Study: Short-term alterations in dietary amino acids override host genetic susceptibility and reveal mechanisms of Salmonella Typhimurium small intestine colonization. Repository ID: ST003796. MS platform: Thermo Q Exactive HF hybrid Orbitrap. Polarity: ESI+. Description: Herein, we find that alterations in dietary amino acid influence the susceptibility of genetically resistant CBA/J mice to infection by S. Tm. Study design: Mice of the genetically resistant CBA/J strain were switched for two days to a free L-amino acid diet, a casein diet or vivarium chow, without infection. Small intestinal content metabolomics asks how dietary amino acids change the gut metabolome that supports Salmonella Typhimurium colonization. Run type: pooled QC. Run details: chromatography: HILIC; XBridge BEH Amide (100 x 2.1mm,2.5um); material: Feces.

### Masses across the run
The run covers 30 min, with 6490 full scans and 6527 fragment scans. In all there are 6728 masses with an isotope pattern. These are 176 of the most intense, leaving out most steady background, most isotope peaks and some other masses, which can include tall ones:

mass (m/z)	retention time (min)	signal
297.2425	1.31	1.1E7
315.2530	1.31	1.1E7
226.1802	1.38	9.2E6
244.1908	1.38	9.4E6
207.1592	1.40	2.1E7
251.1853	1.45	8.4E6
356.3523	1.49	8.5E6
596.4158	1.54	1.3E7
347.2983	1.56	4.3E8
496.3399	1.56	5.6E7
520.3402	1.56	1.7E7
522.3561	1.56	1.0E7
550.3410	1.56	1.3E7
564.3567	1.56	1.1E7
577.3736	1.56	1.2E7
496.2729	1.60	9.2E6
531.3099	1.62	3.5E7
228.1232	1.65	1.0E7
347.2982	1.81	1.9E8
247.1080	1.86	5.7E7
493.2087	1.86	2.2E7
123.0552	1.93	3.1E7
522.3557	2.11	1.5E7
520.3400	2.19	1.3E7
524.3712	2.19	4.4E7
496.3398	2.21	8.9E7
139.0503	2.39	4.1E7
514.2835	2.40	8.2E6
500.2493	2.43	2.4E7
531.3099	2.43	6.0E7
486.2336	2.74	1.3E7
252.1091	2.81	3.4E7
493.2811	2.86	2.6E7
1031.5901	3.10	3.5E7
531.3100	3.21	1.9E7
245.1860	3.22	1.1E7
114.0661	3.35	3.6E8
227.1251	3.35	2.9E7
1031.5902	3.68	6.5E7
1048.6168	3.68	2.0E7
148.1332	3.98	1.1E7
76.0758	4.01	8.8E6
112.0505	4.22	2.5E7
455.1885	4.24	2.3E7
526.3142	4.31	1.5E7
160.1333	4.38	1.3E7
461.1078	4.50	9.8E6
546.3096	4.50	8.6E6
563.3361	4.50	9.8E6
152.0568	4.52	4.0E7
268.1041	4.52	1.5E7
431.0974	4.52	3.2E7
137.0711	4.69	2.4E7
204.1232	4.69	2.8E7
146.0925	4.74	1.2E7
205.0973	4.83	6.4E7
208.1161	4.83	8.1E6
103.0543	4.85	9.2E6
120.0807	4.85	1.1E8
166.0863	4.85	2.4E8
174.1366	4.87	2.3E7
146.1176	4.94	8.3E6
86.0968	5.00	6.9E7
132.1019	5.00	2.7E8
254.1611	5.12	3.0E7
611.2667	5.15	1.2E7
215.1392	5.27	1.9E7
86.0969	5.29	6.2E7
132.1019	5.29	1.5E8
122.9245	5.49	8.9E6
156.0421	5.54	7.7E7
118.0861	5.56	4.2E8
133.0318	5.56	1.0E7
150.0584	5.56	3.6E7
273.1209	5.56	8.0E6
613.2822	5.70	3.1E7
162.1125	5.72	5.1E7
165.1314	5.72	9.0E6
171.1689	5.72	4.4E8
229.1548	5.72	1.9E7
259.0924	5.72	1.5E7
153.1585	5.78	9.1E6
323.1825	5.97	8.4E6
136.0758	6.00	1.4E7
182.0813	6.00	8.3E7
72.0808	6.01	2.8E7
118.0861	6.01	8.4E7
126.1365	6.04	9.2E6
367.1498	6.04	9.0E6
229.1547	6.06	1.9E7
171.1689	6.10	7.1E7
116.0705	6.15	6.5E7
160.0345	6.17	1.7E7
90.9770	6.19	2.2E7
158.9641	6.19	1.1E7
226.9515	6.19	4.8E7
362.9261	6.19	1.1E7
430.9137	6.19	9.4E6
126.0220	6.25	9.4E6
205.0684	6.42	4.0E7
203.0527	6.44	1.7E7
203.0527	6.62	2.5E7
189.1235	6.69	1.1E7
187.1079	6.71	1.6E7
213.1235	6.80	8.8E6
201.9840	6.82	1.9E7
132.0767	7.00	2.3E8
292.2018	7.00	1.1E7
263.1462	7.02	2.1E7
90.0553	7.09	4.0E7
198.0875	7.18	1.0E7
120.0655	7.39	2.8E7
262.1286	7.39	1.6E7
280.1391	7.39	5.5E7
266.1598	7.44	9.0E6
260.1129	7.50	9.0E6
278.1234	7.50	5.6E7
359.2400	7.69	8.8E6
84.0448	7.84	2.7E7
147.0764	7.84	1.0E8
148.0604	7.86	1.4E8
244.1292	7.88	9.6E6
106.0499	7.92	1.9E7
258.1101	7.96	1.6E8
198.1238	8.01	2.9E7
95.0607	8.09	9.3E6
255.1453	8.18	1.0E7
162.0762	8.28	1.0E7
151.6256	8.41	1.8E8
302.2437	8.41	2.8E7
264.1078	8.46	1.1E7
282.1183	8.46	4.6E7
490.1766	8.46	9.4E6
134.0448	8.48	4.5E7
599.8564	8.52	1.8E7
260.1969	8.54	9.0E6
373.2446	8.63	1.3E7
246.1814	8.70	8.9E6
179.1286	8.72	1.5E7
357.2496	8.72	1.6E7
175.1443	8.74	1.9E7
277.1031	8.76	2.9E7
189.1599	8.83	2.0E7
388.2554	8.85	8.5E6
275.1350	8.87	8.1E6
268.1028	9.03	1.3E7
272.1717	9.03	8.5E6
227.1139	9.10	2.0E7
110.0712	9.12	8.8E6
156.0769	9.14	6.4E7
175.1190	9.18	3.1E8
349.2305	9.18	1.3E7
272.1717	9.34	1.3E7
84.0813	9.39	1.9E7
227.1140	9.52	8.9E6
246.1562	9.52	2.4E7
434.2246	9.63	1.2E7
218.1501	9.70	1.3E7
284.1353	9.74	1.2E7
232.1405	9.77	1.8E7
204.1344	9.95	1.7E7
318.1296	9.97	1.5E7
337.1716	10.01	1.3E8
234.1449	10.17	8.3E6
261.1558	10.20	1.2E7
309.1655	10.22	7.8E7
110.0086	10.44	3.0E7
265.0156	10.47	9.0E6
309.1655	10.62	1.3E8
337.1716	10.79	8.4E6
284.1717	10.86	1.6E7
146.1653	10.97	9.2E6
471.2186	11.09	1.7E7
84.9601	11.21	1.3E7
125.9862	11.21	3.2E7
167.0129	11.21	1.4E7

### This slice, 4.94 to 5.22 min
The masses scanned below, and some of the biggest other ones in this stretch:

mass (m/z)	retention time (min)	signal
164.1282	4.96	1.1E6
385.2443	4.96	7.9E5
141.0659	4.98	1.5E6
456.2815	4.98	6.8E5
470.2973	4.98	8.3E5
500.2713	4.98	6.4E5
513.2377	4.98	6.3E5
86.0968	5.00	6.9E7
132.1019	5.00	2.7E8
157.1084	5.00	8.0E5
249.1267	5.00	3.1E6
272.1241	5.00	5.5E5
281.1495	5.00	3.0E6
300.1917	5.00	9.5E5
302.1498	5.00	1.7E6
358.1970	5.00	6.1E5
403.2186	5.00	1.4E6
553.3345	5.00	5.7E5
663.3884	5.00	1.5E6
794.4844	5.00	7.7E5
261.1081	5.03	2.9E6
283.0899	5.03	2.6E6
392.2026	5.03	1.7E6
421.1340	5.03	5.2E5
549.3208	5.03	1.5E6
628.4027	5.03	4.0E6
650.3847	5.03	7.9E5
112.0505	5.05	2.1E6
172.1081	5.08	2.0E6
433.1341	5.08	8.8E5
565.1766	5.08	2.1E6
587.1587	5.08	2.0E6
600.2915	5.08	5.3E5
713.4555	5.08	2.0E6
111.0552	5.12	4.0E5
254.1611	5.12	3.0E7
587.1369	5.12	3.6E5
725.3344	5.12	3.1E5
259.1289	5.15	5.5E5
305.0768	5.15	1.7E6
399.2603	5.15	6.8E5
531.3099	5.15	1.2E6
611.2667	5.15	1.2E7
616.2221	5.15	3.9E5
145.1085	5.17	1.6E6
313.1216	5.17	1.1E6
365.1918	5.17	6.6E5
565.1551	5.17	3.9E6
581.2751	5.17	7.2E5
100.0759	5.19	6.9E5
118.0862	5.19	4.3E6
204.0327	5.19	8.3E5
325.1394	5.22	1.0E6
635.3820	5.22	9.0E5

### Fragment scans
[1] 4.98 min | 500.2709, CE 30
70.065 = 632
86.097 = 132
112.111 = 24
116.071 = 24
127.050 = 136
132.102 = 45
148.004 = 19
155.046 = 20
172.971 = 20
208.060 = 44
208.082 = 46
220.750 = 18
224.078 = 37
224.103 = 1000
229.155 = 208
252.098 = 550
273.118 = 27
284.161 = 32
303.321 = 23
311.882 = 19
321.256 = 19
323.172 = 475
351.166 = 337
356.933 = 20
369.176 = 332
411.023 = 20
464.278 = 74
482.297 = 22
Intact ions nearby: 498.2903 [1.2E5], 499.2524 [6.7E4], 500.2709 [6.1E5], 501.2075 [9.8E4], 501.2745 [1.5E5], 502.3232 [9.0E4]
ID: Best ion formula, uncertain: C22H38N5O8+. This spectrum alone may not be enough to confirm it.
Fragment ions: 369.176 C16H25N4O6+ (C6H13NO2 lost) | 351.166 C16H23N4O5+ (C6H15NO3 lost) | 323.172 C15H23N4O4+ (C7H15NO4 lost) | 252.098 C11H14N3O4+ | 229.155 C11H21N2O3+ | 224.103 C10H14N3O3+ | 208.060 C10H10NO4+ | 132.102 C6H14NO2+ | 127.050 C5H7N2O2+ | 86.097 C5H12N+ | 70.065 C4H8N+

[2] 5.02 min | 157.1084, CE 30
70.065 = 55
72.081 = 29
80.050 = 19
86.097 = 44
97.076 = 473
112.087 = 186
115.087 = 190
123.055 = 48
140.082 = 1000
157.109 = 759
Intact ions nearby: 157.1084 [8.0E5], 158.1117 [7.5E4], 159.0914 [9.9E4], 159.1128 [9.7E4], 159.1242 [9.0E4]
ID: Composition C6H13N4O+; not identified further.
Candidates, with the chance of each: 1-carbamimidoylpyrrolidine-2-carboxamide, N=C(N)N1CCCC1C(N)=O as [M+H]+ (0.05) | Arginine, NC(N)=NCCCC(N)C(=O)O as [M+H-H2O]+ (0.04) | 2-(2-oxopiperidin-3-yl)guanidine, NC(N)=NC1CCCNC1=O as [M+H]+ (0.03) | none of these (0.88)
Fragment ions: 157.109 C6H13N4O+ (precursor) | 140.082 C6H10N3O+ (NH3 lost) | 115.087 C5H11N2O+ (CH2N2 lost) | 112.087 C5H10N3+ (CH3NO lost) | 97.076 C5H9N2+ (CH4N2O lost) | 86.097 C5H12N+ (CHN3O lost) | 70.065 C4H8N+ (C2H5N3O lost)

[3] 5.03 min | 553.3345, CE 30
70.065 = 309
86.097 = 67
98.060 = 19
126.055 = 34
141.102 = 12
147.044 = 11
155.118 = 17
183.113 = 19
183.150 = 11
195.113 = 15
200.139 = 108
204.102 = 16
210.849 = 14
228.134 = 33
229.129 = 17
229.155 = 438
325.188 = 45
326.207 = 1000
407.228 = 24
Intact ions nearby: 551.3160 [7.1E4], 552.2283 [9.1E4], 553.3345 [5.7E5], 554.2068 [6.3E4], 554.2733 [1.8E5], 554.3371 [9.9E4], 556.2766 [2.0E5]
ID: Tentatively CCC(C)C(NC(=O)C(N)CC(N)=O)C(=O)N1CCCC1C(=O)N1CCCC1C(=O)NC(CC(C)C)C(=O)O or a related isomer (C26H44N6O7, [M+H]+).
Fragment ions: 326.207 C16H28N3O4+ | 229.155 C11H21N2O3+ | 200.139 C9H18N3O2+ | 86.097 C5H12N+ | 70.065 C4H8N+

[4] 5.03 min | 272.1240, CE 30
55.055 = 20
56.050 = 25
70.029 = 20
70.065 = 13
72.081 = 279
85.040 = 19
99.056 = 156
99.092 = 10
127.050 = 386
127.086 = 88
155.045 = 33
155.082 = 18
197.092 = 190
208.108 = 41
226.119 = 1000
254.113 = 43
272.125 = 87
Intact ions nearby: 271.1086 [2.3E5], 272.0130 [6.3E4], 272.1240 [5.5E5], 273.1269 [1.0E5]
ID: Composition C11H18N3O5+; not identified further.
Fragment ions: 272.125 C11H18N3O5+ (precursor) | 254.113 C11H16N3O4+ (H2O lost) | 226.119 C10H16N3O3+ (CH2O2 lost) | 208.108 C10H14N3O2+ (CH2O2 + H2O lost) | 197.092 C9H13N2O3+ (C2H5NO2 lost) | 127.086 C6H11N2O+ (C5H7NO4 lost) | 127.050 C5H7N2O2+ (C6H11NO3 lost) | 99.056 C4H7N2O+ (C7H11NO4 lost) | 72.081 C4H10N+

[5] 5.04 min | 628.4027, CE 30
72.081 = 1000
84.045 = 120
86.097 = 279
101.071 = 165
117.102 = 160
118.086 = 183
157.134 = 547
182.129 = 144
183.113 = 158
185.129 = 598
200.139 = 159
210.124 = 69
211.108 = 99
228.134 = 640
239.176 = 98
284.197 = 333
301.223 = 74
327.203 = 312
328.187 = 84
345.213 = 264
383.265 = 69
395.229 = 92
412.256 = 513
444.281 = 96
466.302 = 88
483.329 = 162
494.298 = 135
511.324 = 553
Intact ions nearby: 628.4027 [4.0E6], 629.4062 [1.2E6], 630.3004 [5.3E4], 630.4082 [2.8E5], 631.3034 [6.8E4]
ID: Likely formula C29H53N7O8 ([M+H]+, ion C29H54N7O8+).
Fragment ions: 511.324 C24H43N6O6+ (C5H11NO2 lost) | 494.298 C24H40N5O6+ (C5H14N2O2 lost) | 483.329 C23H43N6O5+ (C6H11NO3 lost) | 466.302 C23H40N5O5+ (C6H14N2O3 lost) | 444.281 C20H38N5O6+ (C9H16N2O2 lost) | 412.256 C19H34N5O5+ | 395.229 C19H31N4O5+ | 345.213 C15H29N4O5+ | 328.187 C15H26N3O5+ | 327.203 C15H27N4O4+ | 301.223 C14H29N4O3+ | 284.197 C14H26N3O3+ | 239.176 C13H23N2O2+ | 228.134 C10H18N3O3+ | 211.108 C10H15N2O3+ | 210.124 C10H16N3O2+ | 200.139 C9H18N3O2+ | 185.129 C9H17N2O2+ | 183.113 C9H15N2O2+ | 182.129 C9H16N3O+ | 157.134 C8H17N2O+ | 118.086 C5H12NO2+ | 117.102 C5H13N2O+ | 101.071 C4H9N2O+ | 86.097 C5H12N+ | 84.045 C4H6NO+ | 72.081 C4H10N+

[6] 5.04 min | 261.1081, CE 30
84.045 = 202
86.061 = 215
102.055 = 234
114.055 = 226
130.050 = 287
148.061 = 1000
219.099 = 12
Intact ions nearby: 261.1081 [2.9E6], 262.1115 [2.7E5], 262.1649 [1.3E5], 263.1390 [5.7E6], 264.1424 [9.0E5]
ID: Composition C10H17N2O6+; not identified further.
Fragment ions: 148.061 C5H10NO4+ (C5H7NO2 lost) | 130.050 C5H8NO3+ (C5H9NO3 lost) | 114.055 C5H8NO2+ (C5H9NO4 lost) | 102.055 C4H8NO2+ (C6H9NO4 lost) | 86.061 C4H8NO+ (C6H9NO5 lost) | 84.045 C4H6NO+ (C6H11NO5 lost)

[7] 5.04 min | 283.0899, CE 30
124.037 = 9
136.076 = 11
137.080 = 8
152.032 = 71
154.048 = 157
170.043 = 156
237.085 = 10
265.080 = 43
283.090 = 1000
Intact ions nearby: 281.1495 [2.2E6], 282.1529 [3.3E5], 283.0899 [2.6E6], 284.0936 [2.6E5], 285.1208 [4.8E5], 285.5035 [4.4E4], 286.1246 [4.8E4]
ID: Likely formula C10H16N2O6 ([M+Na]+, ion C10H16N2NaO6+). This ion alone may not settle the call.
Fragment ions: 283.090 C10H16N2NaO6+ (precursor) | 265.080 C10H14N2NaO5+ (H2O lost) | 237.085 C9H14N2NaO4+ (CH2O2 lost) | 170.043 C5H9NNaO4+ (C5H7NO2 lost) | 154.048 C5H9NNaO3+ (C5H7NO3 lost) | 152.032 C5H7NNaO3+ (C5H9NO3 lost) | 136.076 C8H10NO+ (C2H6NNaO5 lost) | 124.037 C4H7NNaO2+ (C6H9NO4 lost)

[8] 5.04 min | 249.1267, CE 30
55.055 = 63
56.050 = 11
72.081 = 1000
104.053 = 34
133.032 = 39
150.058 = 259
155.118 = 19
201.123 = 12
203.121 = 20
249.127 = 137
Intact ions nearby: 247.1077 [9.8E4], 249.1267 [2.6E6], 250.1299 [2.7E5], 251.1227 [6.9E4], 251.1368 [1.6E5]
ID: C10H20N2O3S, [M+H]+, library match (level 2). SMILES CSCCC(NC(=O)C(N)C(C)C)C(=O)O.
Fragment ions: 249.127 C10H21N2O3S+ (precursor) | 203.121 C9H19N2OS+ (CH2O2 lost) | 201.123 C9H17N2O3+ (CH4S lost) | 155.118 C8H15N2O+ (C2H6O2S lost) | 150.058 C5H12NO2S+ (C5H9NO lost) | 133.032 C5H9O2S+ (C5H12N2O lost) | 104.053 C4H10NS+ (C6H11NO3 lost) | 72.081 C4H10N+ valine immonium | 56.050 C3H6N+ (C7H15NO3S lost) | 55.055 C4H7+ (C6H14N2O3S lost)

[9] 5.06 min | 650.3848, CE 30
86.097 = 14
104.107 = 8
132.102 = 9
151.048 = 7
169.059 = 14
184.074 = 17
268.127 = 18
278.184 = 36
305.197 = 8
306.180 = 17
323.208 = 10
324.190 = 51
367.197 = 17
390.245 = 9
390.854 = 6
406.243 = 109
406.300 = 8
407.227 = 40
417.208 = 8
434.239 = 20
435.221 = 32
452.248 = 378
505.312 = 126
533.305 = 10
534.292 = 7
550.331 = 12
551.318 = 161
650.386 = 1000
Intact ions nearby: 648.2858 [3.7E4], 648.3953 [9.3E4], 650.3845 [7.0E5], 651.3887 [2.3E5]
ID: Elutes with scan 5, and together they fit one molecule, C29H53N7O8, as [M+H]+ there and [M+Na]+ here. So this ion is probably C29H53N7NaO8+.
Fragment ions: 650.386 C29H53N7NaO8+ (precursor) | 551.318 C24H44N6NaO7+ (C5H9NO lost) | 505.312 C23H42N6NaO5+ (C6H11NO3 lost) | 452.248 C19H35N5NaO6+ (C10H18N2O2 lost) | 407.227 C18H32N4NaO5+ | 324.190 C14H27N3NaO4+ | 306.180 C14H25N3NaO3+ | 278.184 C13H25N3NaO2+

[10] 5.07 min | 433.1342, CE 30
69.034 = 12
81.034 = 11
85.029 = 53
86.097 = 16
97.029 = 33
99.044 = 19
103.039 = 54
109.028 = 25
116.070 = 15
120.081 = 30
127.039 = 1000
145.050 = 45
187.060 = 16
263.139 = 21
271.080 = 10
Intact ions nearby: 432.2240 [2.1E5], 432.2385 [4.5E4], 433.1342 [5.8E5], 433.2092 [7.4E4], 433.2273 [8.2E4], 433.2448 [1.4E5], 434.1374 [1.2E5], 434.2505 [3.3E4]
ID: Likely formula C18H24O12 ([M+H]+, ion C18H25O12+).
Fragment ions: 145.050 C6H9O4+ | 127.039 C6H7O3+ | 103.039 C4H7O3+ | 85.029 C4H5O2+

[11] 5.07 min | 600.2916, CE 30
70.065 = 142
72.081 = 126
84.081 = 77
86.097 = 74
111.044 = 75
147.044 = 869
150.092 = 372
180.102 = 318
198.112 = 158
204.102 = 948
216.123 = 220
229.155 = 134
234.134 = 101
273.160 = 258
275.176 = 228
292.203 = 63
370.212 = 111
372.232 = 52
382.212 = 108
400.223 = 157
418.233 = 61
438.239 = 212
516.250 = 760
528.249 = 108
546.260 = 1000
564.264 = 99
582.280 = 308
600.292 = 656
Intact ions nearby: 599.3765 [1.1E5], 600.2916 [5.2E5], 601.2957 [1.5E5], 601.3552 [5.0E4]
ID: Likely formula C31H41N3O9 ([M+H]+, ion C31H42N3O9+).
Candidates for C31H41N3O9 [M+H]+, with the chance of each: O=C(C=Cc1ccc(O)cc1)NCCCN(CCCCNCC(=O)C(O)C(O)C(O)CO)C(=O)C=Cc1ccc(O)cc1 (in silico) (0.14) | none of these (0.86)
Fragment ions: 600.292 C31H42N3O9+ (precursor) | 582.280 C31H40N3O8+ (H2O lost) | 546.260 C31H36N3O6+ (3 H2O lost) | 528.249 C31H34N3O5+ | 516.250 C30H34N3O5+ | 438.239 C25H32N3O4+ (C6H10O5 lost) | 418.233 C22H32N3O5+ (C9H10O4 lost) | 400.223 C22H30N3O4+ | 382.212 C22H28N3O3+ | 372.232 C26H30NO+ | 370.212 C21H28N3O3+ | 292.203 C16H26N3O2+ | 275.176 C16H23N2O2+ | 273.160 C16H21N2O2+ | 234.134 C10H20NO5+ | 229.155 C11H21N2O3+ | 216.123 C10H18NO4+ | 204.102 C12H14NO2+ | 198.112 C10H16NO3+ | 180.102 C10H14NO2+ | 150.092 C9H12NO+ | 147.044 C9H7O2+ | 111.044 C6H7O2+ | 86.097 C5H12N+ | 84.081 C5H10N+ | 72.081 C4H10N+ | 70.065 C4H8N+

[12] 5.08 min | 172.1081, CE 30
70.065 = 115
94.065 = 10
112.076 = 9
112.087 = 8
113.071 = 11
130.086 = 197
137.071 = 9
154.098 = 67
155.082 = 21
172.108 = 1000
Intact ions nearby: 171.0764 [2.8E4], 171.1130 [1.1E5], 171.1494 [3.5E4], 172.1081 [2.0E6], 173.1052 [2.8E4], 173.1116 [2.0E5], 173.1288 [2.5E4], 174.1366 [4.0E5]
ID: Likely formula C7H13N3O2 ([M+H]+, ion C7H14N3O2+).
Candidates for C7H13N3O2 [M+H]+, with the chance of each: 2-(1-carbamimidoylpyrrolidin-2-yl)acetic acid, N=C(N)N1CCCC1CC(=O)O (0.50) | none of these (0.50)
Fragment ions: 172.108 C7H14N3O2+ (precursor) | 155.082 C7H11N2O2+ (NH3 lost) | 154.098 C7H12N3O+ (H2O lost) | 137.071 C7H9N2O+ (H2O + NH3 lost) | 130.086 C6H12NO2+ (CH2N2 lost) | 113.071 C5H9N2O+ (C2H5NO lost) | 112.087 C5H10N3+ (C2H4O2 lost) | 112.076 C6H10NO+ (CH4N2O lost) | 94.065 C6H8N+ (CH6N2O2 lost) | 70.065 C4H8N+ (C3H6N2O2 lost)

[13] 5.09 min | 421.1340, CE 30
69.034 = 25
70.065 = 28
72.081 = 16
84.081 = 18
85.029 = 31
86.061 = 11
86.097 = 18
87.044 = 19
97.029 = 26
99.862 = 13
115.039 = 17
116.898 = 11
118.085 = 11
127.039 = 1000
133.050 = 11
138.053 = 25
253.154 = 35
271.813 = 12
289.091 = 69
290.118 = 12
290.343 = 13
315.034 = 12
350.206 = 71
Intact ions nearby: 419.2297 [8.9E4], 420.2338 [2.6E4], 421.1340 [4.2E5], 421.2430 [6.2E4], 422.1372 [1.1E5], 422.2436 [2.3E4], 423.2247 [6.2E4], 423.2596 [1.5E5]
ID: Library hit: Cc1occc(=O)c1OC1OC(COC2OCC(O)(CO)C2O)C(O)C(O)C1O; C17H24O12; [M+H]+. Stereochemistry is not determined.
Fragment ions: 289.091 C12H17O8+ (C5H8O4 lost) | 133.050 C5H9O4+ | 127.039 C6H7O3+ | 115.039 C5H7O3+ | 97.029 C5H5O2+ | 87.044 C4H7O2+ | 85.029 C4H5O2+

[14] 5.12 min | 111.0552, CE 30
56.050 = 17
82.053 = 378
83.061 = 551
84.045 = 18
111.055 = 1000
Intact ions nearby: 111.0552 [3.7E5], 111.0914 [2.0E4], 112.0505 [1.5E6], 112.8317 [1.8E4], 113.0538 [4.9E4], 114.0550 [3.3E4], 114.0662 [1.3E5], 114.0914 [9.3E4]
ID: Likely formula C5H6N2O ([M+H]+, ion C5H7N2O+).
Candidates for C5H6N2O [M+H]+, with the chance of each: Imidazole-4-acetaldehyde, O=CCc1c[nH]cn1 (0.46) | none of these (0.54)
Fragment ions: 111.055 C5H7N2O+ (precursor) | 83.061 C4H7N2+ (CO lost)

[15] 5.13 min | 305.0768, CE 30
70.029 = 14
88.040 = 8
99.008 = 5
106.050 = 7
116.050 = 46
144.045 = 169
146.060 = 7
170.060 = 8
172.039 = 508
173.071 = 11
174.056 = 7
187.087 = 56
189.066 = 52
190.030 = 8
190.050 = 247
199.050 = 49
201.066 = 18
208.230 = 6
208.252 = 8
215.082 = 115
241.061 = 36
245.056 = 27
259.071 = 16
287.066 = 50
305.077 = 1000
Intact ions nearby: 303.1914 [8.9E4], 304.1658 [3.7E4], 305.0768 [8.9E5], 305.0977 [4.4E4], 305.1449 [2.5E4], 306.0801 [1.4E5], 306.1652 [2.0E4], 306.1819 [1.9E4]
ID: Tentatively 2-(2-oxo-1,2-dihydroquinoline-4-carboxamido)succinic acid, O=C(O)CC(NC(=O)c1cc(O)nc2ccccc12)C(=O)O or a related isomer (C14H12N2O6, [M+H]+).
Candidates for C14H12N2O6 [M+H]+, with the chance of each: 2-(2-oxo-1,2-dihydroquinoline-4-carboxamido)succinic acid, O=C(O)CC(NC(=O)c1cc(O)nc2ccccc12)C(=O)O (0.30) | none of these (0.70)
Fragment ions: 305.077 C14H13N2O6+ (precursor) | 287.066 C14H11N2O5+ (H2O lost) | 245.056 C12H9N2O4+ (C2H4O2 lost) | 241.061 C13H9N2O3+ (CH2O2 + H2O lost) | 215.082 C12H11N2O2+ (C2H2O4 lost) | 199.050 C11H7N2O2+ (C3H6O4 lost) | 190.050 C10H8NO3+ (C4H5NO3 lost) | 189.066 C10H9N2O2+ (C4H4O4 lost) | 187.087 C11H11N2O+ (C3H2O5 lost) | 172.039 C10H6NO2+ (C4H7NO4 lost) | 144.045 C9H6NO+ (C5H7NO5 lost) | 116.050 C8H6N+ (C6H7NO6 lost)

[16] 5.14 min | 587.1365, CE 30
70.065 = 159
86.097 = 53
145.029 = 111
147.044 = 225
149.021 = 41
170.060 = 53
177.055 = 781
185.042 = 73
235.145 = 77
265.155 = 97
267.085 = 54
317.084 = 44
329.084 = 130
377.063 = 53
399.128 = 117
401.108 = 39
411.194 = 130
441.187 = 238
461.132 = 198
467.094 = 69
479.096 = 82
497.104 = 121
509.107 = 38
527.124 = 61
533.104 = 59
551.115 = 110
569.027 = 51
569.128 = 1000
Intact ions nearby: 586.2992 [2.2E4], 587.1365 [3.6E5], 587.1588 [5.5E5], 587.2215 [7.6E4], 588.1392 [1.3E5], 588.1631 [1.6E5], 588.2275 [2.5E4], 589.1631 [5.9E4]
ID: By mass alone: 86.097 C5H12N+, 70.065 C4H8N+. Often a marker: 70.065 (proline immonium); isomers are possible. No formula scored well. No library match. The spectrum may be mixed.

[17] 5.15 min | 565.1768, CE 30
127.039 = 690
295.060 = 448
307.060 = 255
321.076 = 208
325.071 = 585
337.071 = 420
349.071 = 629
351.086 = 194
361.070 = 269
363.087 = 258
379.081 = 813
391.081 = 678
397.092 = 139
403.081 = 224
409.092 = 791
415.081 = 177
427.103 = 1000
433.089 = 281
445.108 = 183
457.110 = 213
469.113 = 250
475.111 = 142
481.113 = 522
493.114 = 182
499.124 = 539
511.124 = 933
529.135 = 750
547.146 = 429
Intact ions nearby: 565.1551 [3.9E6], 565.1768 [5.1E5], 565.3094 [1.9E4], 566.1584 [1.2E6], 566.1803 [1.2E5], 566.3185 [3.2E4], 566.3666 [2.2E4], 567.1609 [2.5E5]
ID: Composition C23H33O16+; not identified further. This scan alone may not settle the call. Some main peaks are unassigned, so the spectrum may be mixed. The spectrum may be mixed.

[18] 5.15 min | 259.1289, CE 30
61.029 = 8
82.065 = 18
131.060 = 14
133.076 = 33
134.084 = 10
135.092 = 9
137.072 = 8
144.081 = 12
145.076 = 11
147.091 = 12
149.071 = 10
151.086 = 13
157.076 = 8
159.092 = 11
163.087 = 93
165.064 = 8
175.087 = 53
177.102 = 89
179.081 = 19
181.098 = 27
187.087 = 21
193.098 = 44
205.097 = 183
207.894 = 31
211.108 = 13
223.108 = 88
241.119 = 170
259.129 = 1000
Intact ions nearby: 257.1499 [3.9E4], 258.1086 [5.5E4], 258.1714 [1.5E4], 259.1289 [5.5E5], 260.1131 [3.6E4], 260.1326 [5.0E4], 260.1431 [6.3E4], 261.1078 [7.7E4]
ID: Tentatively 4-[5-(2,3-dihydroxypropyl)pyrazin-2-yl]butane-1,2,3-triol, OCC(O)Cc1cnc(CC(O)C(O)CO)cn1 or a related isomer (C11H18N2O5, [M+H]+).
Candidates for C11H18N2O5 [M+H]+, with the chance of each: 4-[5-(2,3-dihydroxypropyl)pyrazin-2-yl]butane-1,2,3-triol, OCC(O)Cc1cnc(CC(O)C(O)CO)cn1 (0.20) | 4-[6-(2,3-dihydroxypropyl)pyrazin-2-yl]butane-1,2,3-triol, OCC(O)Cc1cncc(CC(O)C(O)CO)n1 (0.19) | none of these (0.61)
Fragment ions: 259.129 C11H19N2O5+ (precursor) | 241.119 C11H17N2O4+ (H2O lost) | 223.108 C11H15N2O3+ (2 H2O lost) | 211.108 C10H15N2O3+ (CH4O2 lost) | 205.097 C11H13N2O2+ (3 H2O lost) | 193.098 C10H13N2O2+ | 187.087 C11H11N2O+ | 181.098 C9H13N2O2+ (C2H6O3 lost) | 179.081 C9H11N2O2+ | 177.102 C10H13N2O+ | 175.087 C10H11N2O+ | 163.087 C9H11N2O+ | 159.092 C10H11N2+ | 157.076 C10H9N2+ | 149.071 C8H9N2O+ | 147.091 C9H11N2+ | 145.076 C9H9N2+ | 144.081 C10H10N+ | 137.072 C7H9N2O+ (C4H10O4 lost) | 135.092 C8H11N2+ (C3H8O5 lost) | 133.076 C8H9N2+ | 131.060 C8H7N2+ | 82.065 C5H8N+ (C6H11NO5 lost) | 61.029 C2H5O2+ (C9H14N2O3 lost)

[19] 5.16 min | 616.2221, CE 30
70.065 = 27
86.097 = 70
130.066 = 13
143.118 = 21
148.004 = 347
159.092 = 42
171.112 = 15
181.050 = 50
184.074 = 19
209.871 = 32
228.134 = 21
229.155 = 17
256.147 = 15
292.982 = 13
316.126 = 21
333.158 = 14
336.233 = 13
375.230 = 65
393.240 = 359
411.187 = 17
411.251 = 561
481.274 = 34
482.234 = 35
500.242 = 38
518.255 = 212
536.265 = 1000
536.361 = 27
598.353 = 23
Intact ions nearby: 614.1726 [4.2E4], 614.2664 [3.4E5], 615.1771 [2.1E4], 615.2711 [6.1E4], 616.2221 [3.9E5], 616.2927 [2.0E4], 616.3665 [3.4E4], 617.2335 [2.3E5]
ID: Likely formula C26H43NO10S2 ([M+Na]+, ion C26H43NNaO10S2+).
Candidates for C26H43NO10S2 [M+Na]+, with the chance of each: CC(CCC(=O)NCCS(=O)(=O)O)C1CCC2C3C(=O)CC4CC(OS(=O)(=O)O)CCC4(C)C3CC(O)C12C (in silico) (0.07) | CC(CCC(=O)NCCS(=O)(=O)O)C1CCC2C3C(OS(=O)(=O)O)CC4CC(=O)CCC4(C)C3CC(O)C12C (in silico) (0.04) | none of these (0.89)
Fragment ions: 536.265 C26H43NNaO7S+ (SO3 lost) | 518.255 C26H41NNaO6S+ (H2O4S lost) | 411.251 C24H36NaO4+ | 181.050 C9H9O4+ | 86.097 C5H12N+

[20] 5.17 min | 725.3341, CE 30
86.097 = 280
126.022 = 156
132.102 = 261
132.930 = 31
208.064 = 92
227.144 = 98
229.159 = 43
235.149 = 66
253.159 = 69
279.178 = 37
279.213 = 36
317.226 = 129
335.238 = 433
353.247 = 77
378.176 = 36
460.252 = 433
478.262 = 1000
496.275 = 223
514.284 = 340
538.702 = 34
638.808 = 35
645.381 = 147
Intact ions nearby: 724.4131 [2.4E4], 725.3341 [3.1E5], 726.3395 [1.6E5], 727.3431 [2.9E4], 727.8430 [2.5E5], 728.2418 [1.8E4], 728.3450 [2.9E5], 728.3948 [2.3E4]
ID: C31H44F3N10O7+ fits the precursor's mass; [M+H]+ of C31H43F3N10O7. Structure not assigned.
Fragment ions: 132.102 C6H14NO2+ | 86.097 C5H12N+

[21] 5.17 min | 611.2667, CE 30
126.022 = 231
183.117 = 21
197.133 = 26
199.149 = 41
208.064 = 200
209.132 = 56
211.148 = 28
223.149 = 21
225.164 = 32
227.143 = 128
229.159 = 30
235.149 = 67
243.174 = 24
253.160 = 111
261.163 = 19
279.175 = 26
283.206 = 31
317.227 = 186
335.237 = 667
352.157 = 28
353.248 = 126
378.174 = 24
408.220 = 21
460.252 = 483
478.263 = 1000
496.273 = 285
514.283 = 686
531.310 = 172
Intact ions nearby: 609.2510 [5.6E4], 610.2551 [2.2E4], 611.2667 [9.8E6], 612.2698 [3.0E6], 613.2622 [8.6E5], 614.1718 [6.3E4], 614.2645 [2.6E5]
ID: Comes out with scan 19, and the two masses fit one molecule, C26H43NO10S2, as [M+Na]+ there and [M+NH4]+ here. The ion is then C26H47N2O10S2+.
Candidates for C26H43NO10S2 [M+NH4]+, with the chance of each: CC(CCC(=O)NCCS(=O)(=O)O)C1CCC2C3C(=O)CC4CC(OS(=O)(=O)O)CCC4(C)C3CC(O)C12C (in silico) (0.06) | CC(CCC(=O)NCCS(=O)(=O)O)C1CCC2C3C(OS(=O)(=O)O)CC4CC(=O)CCC4(C)C3CC(O)C12C (in silico) (0.04) | none of these (0.90)
Fragment ions: 531.310 C26H47N2O7S+ (SO3 lost) | 514.283 C26H44NO7S+ (H3NO3S lost) | 253.160 C18H21O+ | 235.149 C18H19+ | 227.143 C16H19O+ | 208.064 C7H14NO4S+ | 199.149 C15H19+ | 126.022 C2H8NO3S+

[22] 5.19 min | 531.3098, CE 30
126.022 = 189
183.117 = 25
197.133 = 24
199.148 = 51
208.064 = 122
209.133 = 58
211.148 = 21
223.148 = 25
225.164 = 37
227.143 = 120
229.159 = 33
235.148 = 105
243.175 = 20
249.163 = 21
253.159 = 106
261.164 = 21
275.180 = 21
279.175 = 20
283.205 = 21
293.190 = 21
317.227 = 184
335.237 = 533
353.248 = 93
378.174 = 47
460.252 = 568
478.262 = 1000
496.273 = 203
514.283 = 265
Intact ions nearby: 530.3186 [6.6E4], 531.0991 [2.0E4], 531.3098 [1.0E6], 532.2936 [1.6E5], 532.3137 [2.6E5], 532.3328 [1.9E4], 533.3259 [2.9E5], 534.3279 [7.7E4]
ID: Composition C26H47N2O7S+; not identified further. Likely class: Steroids and steroid derivatives.
Fragment ions: 514.283 C26H44NO7S+ (NH3 lost) | 496.273 C26H42NO6S+ (H2O + NH3 lost) | 478.262 C26H40NO5S+ (2 H2O + NH3 lost) | 460.252 C26H38NO4S+ | 227.143 C16H19O+ | 208.064 C7H14NO4S+ | 199.148 C15H19+ | 126.022 C2H8NO3S+

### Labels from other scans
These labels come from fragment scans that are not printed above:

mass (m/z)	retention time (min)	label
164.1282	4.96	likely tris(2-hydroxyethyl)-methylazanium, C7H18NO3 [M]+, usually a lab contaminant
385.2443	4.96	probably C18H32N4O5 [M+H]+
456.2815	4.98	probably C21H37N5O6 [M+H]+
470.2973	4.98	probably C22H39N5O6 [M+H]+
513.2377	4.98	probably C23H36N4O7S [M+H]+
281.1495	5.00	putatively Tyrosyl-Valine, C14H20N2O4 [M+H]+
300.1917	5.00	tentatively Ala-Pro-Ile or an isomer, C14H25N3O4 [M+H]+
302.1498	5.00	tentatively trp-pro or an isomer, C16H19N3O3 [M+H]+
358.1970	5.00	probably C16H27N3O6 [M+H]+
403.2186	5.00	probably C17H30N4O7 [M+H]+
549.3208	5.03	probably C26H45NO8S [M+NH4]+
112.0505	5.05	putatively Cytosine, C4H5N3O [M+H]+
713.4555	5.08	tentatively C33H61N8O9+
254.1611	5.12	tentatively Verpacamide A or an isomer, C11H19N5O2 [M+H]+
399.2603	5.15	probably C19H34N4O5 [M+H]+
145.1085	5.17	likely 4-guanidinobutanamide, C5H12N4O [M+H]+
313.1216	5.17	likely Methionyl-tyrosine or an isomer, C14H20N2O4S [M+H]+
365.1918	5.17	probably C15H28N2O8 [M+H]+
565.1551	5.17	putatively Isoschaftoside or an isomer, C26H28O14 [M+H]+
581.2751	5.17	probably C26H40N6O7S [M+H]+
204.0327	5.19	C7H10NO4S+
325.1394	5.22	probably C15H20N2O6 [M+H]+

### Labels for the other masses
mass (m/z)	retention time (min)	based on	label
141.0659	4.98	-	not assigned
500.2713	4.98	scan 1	tentatively C22H38N5O8+
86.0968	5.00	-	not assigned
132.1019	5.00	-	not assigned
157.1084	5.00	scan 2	C6H13N4O+
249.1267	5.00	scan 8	putatively CSCCC(NC(=O)C(N)C(C)C)C(=O)O, C10H20N2O3S [M+H]+
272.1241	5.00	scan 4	C11H18N3O5+
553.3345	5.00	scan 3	tentatively CCC(C)C(NC(=O)C(N)CC(N)=O)C(=O)N1CCCC1C(=O)N1CCCC1C(=O)NC(CC(C)C)C(=O)O or an isomer, C26H44N6O7 [M+H]+
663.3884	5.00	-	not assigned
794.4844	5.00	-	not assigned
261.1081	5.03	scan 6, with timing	probably [M+H]+ of the molecule that gives 283.0899 (C10H16N2O6)
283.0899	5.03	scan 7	probably C10H16N2O6 [M+Na]+
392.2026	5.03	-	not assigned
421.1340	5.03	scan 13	putatively Cc1occc(=O)c1OC1OC(COC2OCC(O)(CO)C2O)C(O)C(O)C1O or an isomer, C17H24O12 [M+H]+
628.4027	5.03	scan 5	probably C29H53N7O8 [M+H]+
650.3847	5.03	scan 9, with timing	probably [M+Na]+ of the molecule that gives 628.4027 (C29H53N7O8)
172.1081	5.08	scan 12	probably C7H13N3O2 [M+H]+
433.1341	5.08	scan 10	probably C18H24O12 [M+H]+
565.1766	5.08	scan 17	probably C23H33O16+ (the spectrum may be mixed)
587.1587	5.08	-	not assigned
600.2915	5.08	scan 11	probably C31H41N3O9 [M+H]+
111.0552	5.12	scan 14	probably C5H6N2O [M+H]+
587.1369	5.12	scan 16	not assigned
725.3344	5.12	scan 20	probably C31H43F3N10O7 [M+H]+
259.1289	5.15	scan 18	tentatively 4-[5-(2,3-dihydroxypropyl)pyrazin-2-yl]butane-1,2,3-triol or an isomer, C11H18N2O5 [M+H]+
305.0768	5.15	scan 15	tentatively 2-(2-oxo-1,2-dihydroquinoline-4-carboxamido)succinic acid or an isomer, C14H12N2O6 [M+H]+
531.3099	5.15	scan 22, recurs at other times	C26H47N2O7S+ (perhaps background, or a peak's tail)
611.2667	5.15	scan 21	probably C26H43NO10S2 [M+NH4]+
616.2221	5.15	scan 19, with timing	probably [M+Na]+ of the molecule that gives 611.2667 (C26H43NO10S2)
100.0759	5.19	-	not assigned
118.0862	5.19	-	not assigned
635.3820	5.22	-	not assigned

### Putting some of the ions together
- At 5.03 min, 2 masses probably come from one molecule, C29H53N7O8: 628.4027 [M+H]+ and 650.3847 [M+Na]+.
- At 5.03 min, 2 masses probably come from one molecule, C10H16N2O6: 283.0899 [M+Na]+ and 261.1081 [M+H]+.
- At 5.15 min, 2 masses probably come from one molecule, C26H43NO10S2: 611.2667 [M+NH4]+ and 616.2221 [M+Na]+.